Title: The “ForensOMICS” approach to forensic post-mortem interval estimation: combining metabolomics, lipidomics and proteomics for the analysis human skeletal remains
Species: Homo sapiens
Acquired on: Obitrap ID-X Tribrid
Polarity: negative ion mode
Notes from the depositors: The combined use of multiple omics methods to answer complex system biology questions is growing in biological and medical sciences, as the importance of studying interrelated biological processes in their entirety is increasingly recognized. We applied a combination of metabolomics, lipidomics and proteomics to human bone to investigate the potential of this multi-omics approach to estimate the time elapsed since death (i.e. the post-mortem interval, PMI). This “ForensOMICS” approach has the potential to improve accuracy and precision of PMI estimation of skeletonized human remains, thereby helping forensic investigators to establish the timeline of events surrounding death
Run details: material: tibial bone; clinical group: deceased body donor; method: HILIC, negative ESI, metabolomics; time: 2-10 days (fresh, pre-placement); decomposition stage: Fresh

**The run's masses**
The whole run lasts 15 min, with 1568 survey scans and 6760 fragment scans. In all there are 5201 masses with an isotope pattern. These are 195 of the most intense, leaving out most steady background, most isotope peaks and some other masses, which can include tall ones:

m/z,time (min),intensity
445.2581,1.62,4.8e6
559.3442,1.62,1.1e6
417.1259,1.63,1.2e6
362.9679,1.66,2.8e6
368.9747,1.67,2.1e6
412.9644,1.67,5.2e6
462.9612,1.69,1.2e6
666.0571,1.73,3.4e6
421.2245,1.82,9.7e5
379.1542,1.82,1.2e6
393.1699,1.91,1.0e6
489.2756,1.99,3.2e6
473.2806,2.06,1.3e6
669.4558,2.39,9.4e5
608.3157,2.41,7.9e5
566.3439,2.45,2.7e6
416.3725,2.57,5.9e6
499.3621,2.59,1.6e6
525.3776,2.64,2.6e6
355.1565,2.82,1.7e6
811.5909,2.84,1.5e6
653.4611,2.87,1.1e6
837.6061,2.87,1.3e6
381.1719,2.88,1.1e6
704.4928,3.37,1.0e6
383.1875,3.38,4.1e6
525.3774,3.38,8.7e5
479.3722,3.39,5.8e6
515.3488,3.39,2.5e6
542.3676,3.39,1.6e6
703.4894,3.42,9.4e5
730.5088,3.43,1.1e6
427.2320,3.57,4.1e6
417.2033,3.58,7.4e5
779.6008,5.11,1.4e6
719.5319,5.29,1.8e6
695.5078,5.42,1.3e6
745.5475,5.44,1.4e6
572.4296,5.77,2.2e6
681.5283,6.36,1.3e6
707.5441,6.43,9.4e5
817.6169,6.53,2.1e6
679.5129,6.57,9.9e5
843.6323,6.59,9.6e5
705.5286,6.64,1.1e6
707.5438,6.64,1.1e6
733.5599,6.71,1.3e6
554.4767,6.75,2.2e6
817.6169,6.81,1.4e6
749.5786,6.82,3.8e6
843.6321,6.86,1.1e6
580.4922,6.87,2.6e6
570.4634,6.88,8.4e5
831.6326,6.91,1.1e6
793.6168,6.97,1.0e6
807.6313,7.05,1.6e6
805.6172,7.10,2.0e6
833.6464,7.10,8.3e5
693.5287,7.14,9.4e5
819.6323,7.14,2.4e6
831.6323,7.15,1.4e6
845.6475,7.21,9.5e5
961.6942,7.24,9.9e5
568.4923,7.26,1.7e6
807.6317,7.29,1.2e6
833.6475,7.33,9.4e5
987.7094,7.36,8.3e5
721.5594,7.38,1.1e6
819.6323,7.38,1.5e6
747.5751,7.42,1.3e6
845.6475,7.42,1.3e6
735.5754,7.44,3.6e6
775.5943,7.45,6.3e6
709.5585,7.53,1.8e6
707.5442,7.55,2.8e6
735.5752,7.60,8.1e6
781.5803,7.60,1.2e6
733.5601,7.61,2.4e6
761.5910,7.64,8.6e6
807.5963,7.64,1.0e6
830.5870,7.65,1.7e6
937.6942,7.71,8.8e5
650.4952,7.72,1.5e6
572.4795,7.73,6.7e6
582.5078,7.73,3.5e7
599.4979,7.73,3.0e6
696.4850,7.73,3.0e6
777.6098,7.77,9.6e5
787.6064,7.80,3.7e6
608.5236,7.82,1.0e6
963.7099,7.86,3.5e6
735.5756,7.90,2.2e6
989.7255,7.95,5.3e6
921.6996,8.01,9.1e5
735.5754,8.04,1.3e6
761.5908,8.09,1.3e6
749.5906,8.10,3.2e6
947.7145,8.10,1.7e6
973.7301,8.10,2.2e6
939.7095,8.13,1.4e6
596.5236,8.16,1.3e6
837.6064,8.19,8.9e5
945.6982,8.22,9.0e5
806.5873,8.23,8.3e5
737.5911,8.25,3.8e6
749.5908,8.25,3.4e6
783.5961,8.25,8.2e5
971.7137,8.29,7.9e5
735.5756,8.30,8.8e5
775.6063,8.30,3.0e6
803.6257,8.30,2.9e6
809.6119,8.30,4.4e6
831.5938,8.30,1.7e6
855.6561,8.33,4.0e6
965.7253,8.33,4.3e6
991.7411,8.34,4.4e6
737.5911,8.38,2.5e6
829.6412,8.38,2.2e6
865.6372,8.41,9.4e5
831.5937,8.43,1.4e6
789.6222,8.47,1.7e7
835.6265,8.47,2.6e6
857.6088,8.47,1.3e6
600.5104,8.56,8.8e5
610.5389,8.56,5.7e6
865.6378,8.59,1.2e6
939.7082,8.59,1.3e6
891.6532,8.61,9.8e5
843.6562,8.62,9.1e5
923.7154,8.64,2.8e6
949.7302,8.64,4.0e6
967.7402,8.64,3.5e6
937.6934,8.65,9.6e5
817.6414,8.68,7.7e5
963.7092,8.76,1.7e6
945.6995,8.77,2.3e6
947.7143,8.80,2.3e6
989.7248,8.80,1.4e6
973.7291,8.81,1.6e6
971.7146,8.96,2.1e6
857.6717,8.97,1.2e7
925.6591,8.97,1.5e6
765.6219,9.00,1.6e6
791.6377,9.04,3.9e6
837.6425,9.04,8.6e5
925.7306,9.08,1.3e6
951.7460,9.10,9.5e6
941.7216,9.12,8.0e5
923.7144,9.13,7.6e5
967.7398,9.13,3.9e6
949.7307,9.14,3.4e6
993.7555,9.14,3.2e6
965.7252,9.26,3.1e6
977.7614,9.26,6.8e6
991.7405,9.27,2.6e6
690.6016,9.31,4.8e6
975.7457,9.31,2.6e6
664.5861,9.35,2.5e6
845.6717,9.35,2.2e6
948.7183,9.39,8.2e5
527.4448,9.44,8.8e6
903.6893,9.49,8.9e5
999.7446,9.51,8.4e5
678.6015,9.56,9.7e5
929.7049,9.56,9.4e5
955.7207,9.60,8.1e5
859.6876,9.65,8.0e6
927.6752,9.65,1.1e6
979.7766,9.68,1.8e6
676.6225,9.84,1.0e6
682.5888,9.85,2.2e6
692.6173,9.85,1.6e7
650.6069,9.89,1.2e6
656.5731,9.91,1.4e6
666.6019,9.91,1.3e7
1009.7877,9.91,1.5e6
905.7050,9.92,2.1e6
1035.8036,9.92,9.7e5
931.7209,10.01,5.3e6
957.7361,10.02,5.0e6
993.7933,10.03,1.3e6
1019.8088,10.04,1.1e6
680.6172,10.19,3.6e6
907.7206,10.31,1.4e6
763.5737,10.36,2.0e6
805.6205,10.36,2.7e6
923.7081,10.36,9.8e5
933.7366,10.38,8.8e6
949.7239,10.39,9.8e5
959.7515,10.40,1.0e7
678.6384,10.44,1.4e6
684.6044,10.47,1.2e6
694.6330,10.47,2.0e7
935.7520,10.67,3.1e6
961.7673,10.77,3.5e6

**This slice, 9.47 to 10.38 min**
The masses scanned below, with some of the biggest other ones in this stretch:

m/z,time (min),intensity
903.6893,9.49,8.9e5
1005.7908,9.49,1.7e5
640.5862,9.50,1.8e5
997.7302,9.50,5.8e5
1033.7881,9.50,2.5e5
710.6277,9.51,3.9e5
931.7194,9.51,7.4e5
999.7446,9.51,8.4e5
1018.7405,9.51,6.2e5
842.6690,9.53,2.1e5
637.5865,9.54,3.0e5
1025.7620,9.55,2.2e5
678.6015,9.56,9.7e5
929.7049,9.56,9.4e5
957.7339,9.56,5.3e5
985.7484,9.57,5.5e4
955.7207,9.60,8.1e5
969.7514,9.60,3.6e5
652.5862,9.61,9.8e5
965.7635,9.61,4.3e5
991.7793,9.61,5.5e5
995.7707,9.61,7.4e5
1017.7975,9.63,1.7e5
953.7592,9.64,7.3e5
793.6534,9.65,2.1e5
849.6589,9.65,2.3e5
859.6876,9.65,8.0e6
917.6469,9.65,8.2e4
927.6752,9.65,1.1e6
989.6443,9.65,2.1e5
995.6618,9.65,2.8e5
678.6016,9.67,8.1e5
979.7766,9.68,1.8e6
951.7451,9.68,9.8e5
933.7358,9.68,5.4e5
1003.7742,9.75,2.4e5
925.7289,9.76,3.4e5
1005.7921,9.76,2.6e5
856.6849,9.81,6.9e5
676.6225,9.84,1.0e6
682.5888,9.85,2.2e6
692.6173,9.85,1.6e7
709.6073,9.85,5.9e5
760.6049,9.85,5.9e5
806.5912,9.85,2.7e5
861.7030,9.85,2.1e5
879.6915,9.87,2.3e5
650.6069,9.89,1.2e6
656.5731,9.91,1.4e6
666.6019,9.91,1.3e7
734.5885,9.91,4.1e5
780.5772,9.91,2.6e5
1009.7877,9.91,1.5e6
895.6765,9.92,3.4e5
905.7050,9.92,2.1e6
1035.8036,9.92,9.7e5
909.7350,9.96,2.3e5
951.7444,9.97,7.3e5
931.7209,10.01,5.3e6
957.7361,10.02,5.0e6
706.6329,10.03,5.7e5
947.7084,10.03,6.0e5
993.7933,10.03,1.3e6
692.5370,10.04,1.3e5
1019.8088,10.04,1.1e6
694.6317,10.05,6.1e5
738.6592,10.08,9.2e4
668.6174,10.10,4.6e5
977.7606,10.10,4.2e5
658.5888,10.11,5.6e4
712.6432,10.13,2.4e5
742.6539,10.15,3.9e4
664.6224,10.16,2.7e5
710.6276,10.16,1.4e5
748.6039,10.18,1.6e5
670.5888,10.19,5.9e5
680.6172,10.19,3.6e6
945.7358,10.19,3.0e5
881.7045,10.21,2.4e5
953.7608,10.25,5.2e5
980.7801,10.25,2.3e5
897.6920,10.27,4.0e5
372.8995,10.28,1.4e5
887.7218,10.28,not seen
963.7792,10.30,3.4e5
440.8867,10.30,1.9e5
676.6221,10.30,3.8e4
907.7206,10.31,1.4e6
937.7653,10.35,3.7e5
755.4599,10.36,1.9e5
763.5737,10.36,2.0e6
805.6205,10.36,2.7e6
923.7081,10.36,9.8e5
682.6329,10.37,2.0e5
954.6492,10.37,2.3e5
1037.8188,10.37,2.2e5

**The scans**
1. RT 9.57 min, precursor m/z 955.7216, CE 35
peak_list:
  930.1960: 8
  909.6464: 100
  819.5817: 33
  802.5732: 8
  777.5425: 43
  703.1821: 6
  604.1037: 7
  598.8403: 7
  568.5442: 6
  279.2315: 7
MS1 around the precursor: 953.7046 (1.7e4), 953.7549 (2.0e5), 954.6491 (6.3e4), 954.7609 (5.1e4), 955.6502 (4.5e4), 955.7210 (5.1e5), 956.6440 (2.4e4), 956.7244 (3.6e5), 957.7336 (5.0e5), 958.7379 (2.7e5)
Tentative composition C56H100NaO10-. Another ion of the same compound would help confirm this. Some main peaks are unassigned, so the spectrum may be mixed.

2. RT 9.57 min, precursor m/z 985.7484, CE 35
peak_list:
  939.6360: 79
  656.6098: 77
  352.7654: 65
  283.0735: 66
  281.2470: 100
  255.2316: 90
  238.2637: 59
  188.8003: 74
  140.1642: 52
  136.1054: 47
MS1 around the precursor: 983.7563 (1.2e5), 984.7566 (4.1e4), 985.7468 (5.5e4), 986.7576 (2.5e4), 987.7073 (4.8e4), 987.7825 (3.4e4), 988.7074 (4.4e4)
Assigned product ions: 283.0735 C20H11O2-, 281.2470 C18H33O2-, 255.2316 C16H31O2-. Tentative composition C63H101O8-. (p = 0.54)

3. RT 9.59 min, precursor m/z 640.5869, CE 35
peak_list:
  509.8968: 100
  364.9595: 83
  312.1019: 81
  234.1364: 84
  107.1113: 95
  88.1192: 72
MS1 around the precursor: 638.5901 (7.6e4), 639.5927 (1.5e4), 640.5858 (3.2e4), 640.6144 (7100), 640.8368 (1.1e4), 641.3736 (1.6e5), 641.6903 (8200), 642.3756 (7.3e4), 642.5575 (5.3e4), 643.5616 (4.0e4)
Tentative composition C39H78NO5-. A better scan would help confirm this. Some main peaks are unassigned, so the spectrum may be mixed.

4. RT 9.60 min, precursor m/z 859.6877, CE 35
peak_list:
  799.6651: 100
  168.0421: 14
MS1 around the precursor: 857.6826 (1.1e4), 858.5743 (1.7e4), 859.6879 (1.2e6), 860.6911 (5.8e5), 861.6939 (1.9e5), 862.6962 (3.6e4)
Mass differences fit C2H4O2 to 799.6651. Fragment formulas: 799.6651 C46H92N2O6P-, 168.0421 C4H11NO4P-. Tentatively the lipid PE-Cer 44:1;O2 (C46H93N2O6P, [M+CH3COO]-). (p = 0.65)

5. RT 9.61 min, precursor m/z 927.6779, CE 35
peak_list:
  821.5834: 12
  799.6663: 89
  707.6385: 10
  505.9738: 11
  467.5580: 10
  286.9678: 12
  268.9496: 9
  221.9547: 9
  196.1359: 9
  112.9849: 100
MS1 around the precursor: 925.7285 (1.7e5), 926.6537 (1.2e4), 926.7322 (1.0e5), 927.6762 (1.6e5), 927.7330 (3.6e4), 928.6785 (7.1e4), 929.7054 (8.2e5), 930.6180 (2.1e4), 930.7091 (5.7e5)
Tentative composition C49H97N2NaO10P-. Another ion of the same compound would help confirm this. (p = 0.87)

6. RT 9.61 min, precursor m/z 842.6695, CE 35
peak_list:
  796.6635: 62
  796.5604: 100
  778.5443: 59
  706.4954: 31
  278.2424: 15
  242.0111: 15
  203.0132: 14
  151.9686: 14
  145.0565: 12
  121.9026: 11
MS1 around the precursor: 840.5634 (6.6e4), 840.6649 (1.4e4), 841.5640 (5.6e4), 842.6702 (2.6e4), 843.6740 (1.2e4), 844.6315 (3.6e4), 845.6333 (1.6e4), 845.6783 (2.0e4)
Mass differences fit CH2O2 to 796.6635. Composition C48H92NO10-; not identified further. Some main peaks are unassigned, so the spectrum may be mixed.

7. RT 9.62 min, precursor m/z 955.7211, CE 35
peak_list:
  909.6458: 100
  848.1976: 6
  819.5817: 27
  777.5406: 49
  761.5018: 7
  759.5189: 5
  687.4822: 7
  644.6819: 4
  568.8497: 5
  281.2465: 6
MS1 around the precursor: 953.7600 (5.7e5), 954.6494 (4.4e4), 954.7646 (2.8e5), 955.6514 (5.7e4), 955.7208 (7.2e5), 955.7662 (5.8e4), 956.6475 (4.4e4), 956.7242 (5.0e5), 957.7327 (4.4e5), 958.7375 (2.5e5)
Tentative composition C56H100NaO10-. Another ion of the same compound would help confirm this. Some main peaks are unassigned, so the spectrum may be mixed.

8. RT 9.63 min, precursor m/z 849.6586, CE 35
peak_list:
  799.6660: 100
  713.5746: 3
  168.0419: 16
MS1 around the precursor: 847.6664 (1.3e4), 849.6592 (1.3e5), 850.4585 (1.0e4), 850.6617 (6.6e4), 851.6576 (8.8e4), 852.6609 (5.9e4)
Tentatively the lipid SM 42:1;O2 (C47H95N2O6P, [M+Cl]-). (p = 0.56)

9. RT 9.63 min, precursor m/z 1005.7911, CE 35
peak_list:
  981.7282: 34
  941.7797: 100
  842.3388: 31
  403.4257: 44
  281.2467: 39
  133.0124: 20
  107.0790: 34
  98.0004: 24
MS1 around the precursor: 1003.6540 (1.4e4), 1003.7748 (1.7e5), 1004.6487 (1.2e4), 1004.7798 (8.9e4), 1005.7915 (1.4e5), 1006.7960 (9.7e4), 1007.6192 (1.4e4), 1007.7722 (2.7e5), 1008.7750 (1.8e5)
Mass differences fit CH2O2 + H2O to 941.7797. Tentative composition C67H105O6-. (p = 0.54)

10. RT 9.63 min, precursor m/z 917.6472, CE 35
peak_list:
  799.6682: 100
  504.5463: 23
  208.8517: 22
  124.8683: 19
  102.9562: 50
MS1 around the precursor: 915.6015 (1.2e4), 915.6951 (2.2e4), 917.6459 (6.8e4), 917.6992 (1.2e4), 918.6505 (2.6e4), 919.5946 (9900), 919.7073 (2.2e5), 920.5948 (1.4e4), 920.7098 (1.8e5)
Tentative composition C48H96ClN2NaO8P-. Another ion of the same compound would help confirm this. (p = 0.58)

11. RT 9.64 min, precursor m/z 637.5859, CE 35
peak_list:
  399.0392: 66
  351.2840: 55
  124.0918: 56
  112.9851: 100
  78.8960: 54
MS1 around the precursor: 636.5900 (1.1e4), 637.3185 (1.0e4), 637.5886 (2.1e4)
Tentative composition C39H77N2O4-. A better scan would help confirm this. Some main peaks are unassigned, so the spectrum may be mixed.

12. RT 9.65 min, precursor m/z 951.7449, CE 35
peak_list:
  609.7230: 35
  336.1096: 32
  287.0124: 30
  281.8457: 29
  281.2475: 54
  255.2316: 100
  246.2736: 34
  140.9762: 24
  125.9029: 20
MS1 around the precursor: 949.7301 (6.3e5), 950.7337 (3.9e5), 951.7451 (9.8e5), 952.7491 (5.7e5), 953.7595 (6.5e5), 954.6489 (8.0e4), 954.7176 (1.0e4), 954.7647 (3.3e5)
Fragment formulas: 281.2475 C18H33O2-, 255.2316 C16H31O2-. Tentative composition C63H99O6-.

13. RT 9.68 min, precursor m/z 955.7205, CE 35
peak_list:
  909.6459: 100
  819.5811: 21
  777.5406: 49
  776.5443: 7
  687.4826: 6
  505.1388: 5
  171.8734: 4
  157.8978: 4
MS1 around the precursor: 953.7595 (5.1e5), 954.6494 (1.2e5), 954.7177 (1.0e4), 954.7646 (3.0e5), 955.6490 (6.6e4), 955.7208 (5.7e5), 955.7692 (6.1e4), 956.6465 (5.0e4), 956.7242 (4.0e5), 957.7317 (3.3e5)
Tentative composition C56H100NaO10-. Another ion of the same compound would help confirm this. Some main peaks are unassigned, so the spectrum may be mixed.

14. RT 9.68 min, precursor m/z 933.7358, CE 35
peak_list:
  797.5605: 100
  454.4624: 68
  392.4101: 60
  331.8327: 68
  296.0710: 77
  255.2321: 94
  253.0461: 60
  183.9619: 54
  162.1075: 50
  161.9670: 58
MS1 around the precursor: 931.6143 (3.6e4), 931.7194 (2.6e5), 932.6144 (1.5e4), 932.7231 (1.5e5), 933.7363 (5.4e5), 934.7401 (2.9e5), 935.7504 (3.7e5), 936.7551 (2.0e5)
Tentative composition C56H101O10-. A better scan would help confirm this. Some main peaks are unassigned, so the spectrum may be mixed.

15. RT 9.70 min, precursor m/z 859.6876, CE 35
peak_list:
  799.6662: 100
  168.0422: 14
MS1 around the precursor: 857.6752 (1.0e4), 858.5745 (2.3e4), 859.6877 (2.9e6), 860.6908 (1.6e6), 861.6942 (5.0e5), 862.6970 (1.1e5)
Comes out with scan 8, and together they fit one molecule, C47H95N2O6P, as [M+Cl]- there and [M+HCOO]- here. That would make the ion C48H96N2O8P-.

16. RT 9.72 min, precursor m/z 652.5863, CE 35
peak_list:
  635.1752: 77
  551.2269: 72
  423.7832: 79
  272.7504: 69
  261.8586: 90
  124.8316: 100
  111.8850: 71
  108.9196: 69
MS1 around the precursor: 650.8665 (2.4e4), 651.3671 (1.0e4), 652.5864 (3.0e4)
Likely inorganic or metal-containing ion. (p = 0.65)

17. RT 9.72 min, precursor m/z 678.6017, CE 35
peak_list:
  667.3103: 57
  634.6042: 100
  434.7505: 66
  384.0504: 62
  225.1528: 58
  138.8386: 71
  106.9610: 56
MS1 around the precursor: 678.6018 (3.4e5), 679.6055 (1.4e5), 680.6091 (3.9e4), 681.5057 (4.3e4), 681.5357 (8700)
Tentative composition C42H80NO5-. A better scan would help confirm this. Some main peaks are unassigned, so the spectrum may be mixed.

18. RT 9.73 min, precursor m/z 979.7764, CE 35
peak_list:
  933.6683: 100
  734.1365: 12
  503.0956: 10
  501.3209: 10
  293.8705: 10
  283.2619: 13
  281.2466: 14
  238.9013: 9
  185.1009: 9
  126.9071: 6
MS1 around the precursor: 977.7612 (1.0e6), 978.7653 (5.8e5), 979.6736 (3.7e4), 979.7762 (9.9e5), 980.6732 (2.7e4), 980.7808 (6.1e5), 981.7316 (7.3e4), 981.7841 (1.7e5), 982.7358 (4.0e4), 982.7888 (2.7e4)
Assigned product ions: 501.3209 C30H45O6-, 283.2619 C18H35O2-, 281.2466 C18H33O2-. Tentative composition C65H103O6-. Some main peaks are unassigned, so the spectrum may be mixed.

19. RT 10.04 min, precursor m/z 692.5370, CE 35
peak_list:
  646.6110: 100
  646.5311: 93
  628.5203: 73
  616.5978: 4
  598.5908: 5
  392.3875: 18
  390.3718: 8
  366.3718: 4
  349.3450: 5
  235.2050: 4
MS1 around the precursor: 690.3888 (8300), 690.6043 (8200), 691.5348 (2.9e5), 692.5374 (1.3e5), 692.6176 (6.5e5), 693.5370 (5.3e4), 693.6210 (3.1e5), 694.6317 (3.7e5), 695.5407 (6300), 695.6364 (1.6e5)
Likely inorganic or metal-containing ion. A better scan would help confirm this. (p = 0.78) The spectrum may be mixed.

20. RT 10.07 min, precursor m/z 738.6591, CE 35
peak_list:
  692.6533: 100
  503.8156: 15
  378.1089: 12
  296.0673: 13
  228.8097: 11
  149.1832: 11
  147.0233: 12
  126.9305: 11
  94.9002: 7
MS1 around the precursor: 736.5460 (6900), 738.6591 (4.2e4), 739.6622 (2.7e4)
Mass differences fit CH2O2 to 692.6533. Tentative composition C45H88NO6-. (p = 0.69)

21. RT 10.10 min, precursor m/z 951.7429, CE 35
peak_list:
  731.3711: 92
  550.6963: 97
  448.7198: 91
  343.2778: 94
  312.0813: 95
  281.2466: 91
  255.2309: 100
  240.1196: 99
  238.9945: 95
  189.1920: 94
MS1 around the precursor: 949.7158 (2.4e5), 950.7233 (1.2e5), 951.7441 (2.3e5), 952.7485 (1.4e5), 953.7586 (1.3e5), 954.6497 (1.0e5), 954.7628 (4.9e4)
Fragment formulas: 281.2466 C18H33O2-, 255.2309 C16H31O2-. Tentative composition C63H99O6-.

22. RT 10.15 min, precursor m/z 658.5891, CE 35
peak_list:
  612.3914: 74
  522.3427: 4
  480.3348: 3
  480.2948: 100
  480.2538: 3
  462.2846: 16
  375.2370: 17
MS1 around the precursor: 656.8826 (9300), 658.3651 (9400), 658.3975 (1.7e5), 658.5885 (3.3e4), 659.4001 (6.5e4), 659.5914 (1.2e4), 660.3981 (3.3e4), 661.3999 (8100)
Tentative composition C40H81ClNO3-. Another ion of the same compound would help confirm this. Some main peaks are unassigned, so the spectrum may be mixed. The spectrum may be mixed.

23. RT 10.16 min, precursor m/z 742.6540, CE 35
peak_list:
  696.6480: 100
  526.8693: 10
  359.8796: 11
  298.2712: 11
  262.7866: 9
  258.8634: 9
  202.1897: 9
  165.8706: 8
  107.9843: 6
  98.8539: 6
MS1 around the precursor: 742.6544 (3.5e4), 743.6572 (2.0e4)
Mass differences fit CH2O2 to 696.6480. Assigned ions: 696.6480 C43H86NO5-, 298.2712 C18H36NO2-. Tentative composition C44H88NO7-. (p = 0.75)

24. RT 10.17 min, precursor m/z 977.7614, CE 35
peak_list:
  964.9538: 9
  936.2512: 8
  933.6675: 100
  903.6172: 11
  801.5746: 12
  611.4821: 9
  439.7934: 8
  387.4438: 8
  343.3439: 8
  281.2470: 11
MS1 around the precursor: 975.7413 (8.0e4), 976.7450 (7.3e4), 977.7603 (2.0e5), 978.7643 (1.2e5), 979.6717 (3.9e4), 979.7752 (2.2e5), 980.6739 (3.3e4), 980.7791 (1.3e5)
Tentative composition C65H101O6-. A better scan would help confirm this. Some main peaks are unassigned, so the spectrum may be mixed.

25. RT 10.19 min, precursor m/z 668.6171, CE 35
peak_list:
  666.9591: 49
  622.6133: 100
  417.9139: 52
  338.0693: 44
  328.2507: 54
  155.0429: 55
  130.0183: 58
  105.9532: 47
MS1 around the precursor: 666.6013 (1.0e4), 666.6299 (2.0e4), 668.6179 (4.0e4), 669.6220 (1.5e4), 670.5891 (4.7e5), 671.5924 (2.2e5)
Mass differences fit CH2O2 to 622.6133. Peaks explained: 622.6133 C40H80NO3-, 328.2507 C18H34NO4-. Tentative composition C41H82NO5-. Some main peaks are unassigned, so the spectrum may be mixed.

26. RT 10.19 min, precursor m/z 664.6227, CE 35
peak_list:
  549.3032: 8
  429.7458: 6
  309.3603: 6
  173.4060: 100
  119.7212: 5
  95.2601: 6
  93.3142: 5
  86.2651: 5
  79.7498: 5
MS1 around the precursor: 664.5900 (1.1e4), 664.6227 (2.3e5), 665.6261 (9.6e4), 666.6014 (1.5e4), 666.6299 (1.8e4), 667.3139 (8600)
Tentative composition C42H82NO4-. Another ion of the same compound would help confirm this. Some main peaks are unassigned, so the spectrum may be mixed.

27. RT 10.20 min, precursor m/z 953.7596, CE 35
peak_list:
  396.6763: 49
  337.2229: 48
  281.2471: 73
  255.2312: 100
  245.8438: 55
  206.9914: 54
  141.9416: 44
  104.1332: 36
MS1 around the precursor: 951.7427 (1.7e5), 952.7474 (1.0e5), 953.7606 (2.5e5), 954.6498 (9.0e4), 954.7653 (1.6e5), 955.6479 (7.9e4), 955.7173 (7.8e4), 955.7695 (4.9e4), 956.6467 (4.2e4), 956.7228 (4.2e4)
Fragments: 281.2471 C18H33O2-, 255.2312 C16H31O2-. Tentative composition C63H101O6-. Some main peaks are unassigned, so the spectrum may be mixed.

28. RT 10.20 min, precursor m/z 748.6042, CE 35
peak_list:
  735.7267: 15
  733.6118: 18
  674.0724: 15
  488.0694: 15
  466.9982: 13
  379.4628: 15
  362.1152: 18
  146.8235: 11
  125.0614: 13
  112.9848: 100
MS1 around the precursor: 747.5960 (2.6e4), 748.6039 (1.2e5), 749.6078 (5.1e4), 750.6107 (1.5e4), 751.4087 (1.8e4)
Tentative composition C43H83NNaO7-. Another ion of the same compound would help confirm this.

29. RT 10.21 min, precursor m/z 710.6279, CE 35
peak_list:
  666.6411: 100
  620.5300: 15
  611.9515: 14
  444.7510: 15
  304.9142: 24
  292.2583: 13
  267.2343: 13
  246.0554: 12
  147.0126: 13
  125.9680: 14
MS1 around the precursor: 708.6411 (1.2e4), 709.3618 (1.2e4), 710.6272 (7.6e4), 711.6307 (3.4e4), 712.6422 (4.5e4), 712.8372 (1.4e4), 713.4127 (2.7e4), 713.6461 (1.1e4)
Mass differences fit CO2 to 666.6411. Composition C43H84NO6-; not identified further. A better scan would help confirm this.

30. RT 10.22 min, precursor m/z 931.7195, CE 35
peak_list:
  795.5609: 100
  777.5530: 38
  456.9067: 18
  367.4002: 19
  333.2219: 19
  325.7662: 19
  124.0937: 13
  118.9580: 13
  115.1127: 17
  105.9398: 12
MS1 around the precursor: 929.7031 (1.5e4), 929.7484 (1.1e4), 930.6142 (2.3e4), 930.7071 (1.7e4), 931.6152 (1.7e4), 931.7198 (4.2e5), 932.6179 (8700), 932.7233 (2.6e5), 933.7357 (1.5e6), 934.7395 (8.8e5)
Tentative composition C56H99O10-. A better scan would help confirm this. Some main peaks are unassigned, so the spectrum may be mixed.

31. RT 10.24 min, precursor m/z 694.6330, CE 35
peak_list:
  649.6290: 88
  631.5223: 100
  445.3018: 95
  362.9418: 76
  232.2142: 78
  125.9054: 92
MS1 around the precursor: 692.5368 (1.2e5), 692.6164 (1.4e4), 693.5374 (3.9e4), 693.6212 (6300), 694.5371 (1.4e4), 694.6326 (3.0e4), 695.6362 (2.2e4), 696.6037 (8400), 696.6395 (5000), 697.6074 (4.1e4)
Likely inorganic or metal-containing ion. (p = 0.65)

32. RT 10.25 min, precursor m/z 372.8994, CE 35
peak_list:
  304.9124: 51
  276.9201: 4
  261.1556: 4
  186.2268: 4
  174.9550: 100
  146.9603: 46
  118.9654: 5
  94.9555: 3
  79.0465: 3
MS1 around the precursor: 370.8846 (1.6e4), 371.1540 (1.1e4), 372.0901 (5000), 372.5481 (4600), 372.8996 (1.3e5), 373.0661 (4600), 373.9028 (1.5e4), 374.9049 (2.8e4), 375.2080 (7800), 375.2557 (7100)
Likely inorganic or metal-containing ion. (p = 0.80)

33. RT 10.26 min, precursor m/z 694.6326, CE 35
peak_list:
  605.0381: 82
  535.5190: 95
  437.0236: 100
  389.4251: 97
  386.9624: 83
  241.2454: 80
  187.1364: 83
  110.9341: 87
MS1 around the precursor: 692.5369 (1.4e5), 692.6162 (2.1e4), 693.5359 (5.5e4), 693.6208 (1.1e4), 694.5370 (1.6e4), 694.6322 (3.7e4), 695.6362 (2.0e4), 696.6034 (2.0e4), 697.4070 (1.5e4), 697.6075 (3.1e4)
Tentative composition C43H84NO5-. A better scan would help confirm this. Some main peaks are unassigned, so the spectrum may be mixed.

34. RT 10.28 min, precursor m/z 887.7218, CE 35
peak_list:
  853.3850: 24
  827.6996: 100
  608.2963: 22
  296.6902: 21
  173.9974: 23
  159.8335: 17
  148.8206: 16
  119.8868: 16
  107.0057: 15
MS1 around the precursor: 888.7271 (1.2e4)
Mass differences fit C2H4O2 to 827.6996. Tentatively the lipid SM 44:1;O2 (C49H99N2O6P, [M+HCOO]-). (p = 0.55)

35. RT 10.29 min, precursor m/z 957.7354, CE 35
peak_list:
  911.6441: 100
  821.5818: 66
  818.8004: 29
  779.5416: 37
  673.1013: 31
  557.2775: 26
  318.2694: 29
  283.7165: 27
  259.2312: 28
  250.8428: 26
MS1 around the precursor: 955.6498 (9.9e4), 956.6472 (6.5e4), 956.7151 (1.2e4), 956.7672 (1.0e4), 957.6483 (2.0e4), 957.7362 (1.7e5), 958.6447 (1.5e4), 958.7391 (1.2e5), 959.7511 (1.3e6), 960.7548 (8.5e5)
Tentative composition C56H100F3O8-. Another ion of the same compound would help confirm this. Some main peaks are unassigned, so the spectrum may be mixed.

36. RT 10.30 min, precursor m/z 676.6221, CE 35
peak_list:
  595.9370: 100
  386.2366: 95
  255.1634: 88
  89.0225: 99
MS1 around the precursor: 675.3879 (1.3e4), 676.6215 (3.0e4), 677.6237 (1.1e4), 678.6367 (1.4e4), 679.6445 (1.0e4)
Tentative composition C43H82NO4-. Another ion of the same compound would help confirm this. Some main peaks are unassigned, so the spectrum may be mixed.

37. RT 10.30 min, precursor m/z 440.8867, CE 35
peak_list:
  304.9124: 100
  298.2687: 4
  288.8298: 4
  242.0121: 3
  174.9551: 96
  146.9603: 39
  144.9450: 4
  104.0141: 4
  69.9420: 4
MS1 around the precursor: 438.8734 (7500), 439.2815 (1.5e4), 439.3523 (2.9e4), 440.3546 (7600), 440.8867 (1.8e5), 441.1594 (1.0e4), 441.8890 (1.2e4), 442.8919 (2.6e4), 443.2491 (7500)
Ranked ion formulas (unconfirmed): C12H8BrCl2N2O7- 0.14.

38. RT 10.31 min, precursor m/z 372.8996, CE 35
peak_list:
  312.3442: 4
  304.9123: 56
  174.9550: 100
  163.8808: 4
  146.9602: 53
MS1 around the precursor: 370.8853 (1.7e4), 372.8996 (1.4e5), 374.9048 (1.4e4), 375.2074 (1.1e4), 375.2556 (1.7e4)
Likely inorganic or metal-containing ion. (p = 0.80)

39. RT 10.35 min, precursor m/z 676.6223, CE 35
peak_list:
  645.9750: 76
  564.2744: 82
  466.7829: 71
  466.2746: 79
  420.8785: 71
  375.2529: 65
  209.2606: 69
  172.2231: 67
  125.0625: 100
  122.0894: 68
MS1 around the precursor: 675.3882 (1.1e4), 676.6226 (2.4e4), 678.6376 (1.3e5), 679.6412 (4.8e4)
Tentative composition C43H82NO4-. Another ion of the same compound would help confirm this. Some main peaks are unassigned, so the spectrum may be mixed.

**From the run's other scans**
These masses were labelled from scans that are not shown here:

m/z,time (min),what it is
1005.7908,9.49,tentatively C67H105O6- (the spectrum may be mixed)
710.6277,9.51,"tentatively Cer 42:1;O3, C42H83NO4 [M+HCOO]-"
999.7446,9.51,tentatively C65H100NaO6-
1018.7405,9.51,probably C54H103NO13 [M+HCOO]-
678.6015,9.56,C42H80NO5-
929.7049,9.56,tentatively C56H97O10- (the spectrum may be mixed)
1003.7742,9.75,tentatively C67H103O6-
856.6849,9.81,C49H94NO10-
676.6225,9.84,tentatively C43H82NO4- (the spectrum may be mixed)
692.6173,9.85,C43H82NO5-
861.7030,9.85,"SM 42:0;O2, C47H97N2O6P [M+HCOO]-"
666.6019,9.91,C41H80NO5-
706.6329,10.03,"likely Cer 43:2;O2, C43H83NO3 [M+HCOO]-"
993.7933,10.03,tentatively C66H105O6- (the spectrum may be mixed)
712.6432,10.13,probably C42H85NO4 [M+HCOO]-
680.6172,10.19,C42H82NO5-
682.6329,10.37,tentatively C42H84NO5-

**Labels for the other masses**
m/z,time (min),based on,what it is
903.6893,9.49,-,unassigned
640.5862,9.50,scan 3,tentatively C39H78NO5- (the spectrum may be mixed)
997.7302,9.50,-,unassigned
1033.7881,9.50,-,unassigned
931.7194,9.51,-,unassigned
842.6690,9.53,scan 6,probably C48H92NO10- (the spectrum may be mixed)
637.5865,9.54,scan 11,tentatively C39H77N2O4- (the spectrum may be mixed)
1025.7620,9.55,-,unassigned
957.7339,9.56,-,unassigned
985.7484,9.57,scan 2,tentatively C63H101O8-
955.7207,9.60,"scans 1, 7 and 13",tentatively C56H100NaO10- (the spectrum may be mixed)
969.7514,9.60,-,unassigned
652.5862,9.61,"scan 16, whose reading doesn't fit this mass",unassigned
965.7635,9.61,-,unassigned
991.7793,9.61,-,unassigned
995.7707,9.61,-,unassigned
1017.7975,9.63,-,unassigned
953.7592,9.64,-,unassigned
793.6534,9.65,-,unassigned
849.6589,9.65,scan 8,"tentatively SM 42:1;O2, C47H95N2O6P [M+Cl]-"
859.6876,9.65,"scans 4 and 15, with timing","tentatively PE-Cer 44:1;O2, C46H93N2O6P [M+CH3COO]-, though it may just be [M+HCOO]- of the molecule that gives 849.6589 (tentatively SM 42:1;O2)"
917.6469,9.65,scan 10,tentatively C48H96ClN2NaO8P-
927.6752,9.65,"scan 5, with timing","tentatively C49H97N2NaO10P-, though it may just be [M+CF3COO]- of the molecule that gives 849.6589 (tentatively SM 42:1;O2)"
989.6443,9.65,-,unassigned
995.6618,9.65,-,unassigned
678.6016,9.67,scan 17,tentatively C42H80NO5- (the spectrum may be mixed)
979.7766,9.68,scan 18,tentatively C65H103O6- (the spectrum may be mixed)
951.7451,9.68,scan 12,tentatively C63H99O6-
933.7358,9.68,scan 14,tentatively C56H101O10- (the spectrum may be mixed)
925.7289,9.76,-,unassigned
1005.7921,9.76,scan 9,tentatively C67H105O6-
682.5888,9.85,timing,probably [M+Cl]- of the molecule that gives 692.6173 (C42H81NO3)
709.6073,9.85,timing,probably [M+NO3]- of the molecule that gives 692.6173 (C42H81NO3)
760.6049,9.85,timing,probably [M+HCOO+HCOONa]- of the molecule that gives 692.6173 (C42H81NO3)
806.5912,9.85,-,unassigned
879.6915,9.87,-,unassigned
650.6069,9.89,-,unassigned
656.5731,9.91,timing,probably [M+Cl]- of the molecule that gives 666.6019 (C40H79NO3)
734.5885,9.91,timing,probably [M+HCOO+HCOONa]- of the molecule that gives 666.6019 (C40H79NO3)
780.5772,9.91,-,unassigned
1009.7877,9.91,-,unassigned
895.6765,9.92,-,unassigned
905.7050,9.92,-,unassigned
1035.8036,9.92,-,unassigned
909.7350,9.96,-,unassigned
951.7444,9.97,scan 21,tentatively C63H99O6-
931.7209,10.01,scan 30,tentatively C56H99O10- (the spectrum may be mixed)
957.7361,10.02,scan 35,tentatively C56H100F3O8- (the spectrum may be mixed)
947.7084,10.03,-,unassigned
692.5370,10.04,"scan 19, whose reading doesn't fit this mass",unassigned
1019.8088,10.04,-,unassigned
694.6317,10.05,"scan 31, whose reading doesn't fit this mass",unassigned
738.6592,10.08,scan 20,tentatively C45H88NO6-
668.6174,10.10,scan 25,tentatively C41H82NO5- (the spectrum may be mixed)
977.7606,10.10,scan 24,tentatively C65H101O6- (the spectrum may be mixed)
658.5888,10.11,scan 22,tentatively C40H81ClNO3- (the spectrum may be mixed)
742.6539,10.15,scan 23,tentatively C44H88NO7-
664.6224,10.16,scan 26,tentatively C42H82NO4- (the spectrum may be mixed)
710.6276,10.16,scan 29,probably C43H84NO6-
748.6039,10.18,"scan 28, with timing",probably [M+HCOO+HCOONa]- of the molecule that gives 680.6172 (C41H81NO3)
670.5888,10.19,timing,probably [M+Cl]- of the molecule that gives 680.6172 (C41H81NO3)
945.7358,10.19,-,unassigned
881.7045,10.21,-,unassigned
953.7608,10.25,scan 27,tentatively C63H101O6- (the spectrum may be mixed)
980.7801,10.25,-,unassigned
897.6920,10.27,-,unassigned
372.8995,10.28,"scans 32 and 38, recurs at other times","probably an inorganic or metal-containing ion (perhaps background, or a peak's tail)"
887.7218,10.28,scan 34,"tentatively SM 44:1;O2, C49H99N2O6P [M+HCOO]- (not in the survey scan, so doubtful)"
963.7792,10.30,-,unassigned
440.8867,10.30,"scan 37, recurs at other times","unassigned (perhaps background, or a peak's tail)"
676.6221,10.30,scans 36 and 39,tentatively C43H82NO4- (the spectrum may be mixed)
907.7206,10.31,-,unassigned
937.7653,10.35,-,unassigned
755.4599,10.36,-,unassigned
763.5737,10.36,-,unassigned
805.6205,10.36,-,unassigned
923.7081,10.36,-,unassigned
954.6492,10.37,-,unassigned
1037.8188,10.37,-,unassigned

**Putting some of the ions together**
- At 9.85 min, 4 masses probably come from one molecule, C42H81NO3: 692.6173 [M+HCOO]-, 682.5888 [M+Cl]-, 709.6073 [M+NO3]- and 760.6049 [M+HCOO+HCOONa]-.
- At 9.91 min, 3 masses probably come from one molecule, C40H79NO3: 666.6019 [M+HCOO]-, 656.5731 [M+Cl]- and 734.5885 [M+HCOO+HCOONa]-.
- At 10.19 min, 3 masses probably come from one molecule, C41H81NO3: 680.6172 [M+HCOO]-, 670.5888 [M+Cl]- and 748.6039 [M+HCOO+HCOONa]-.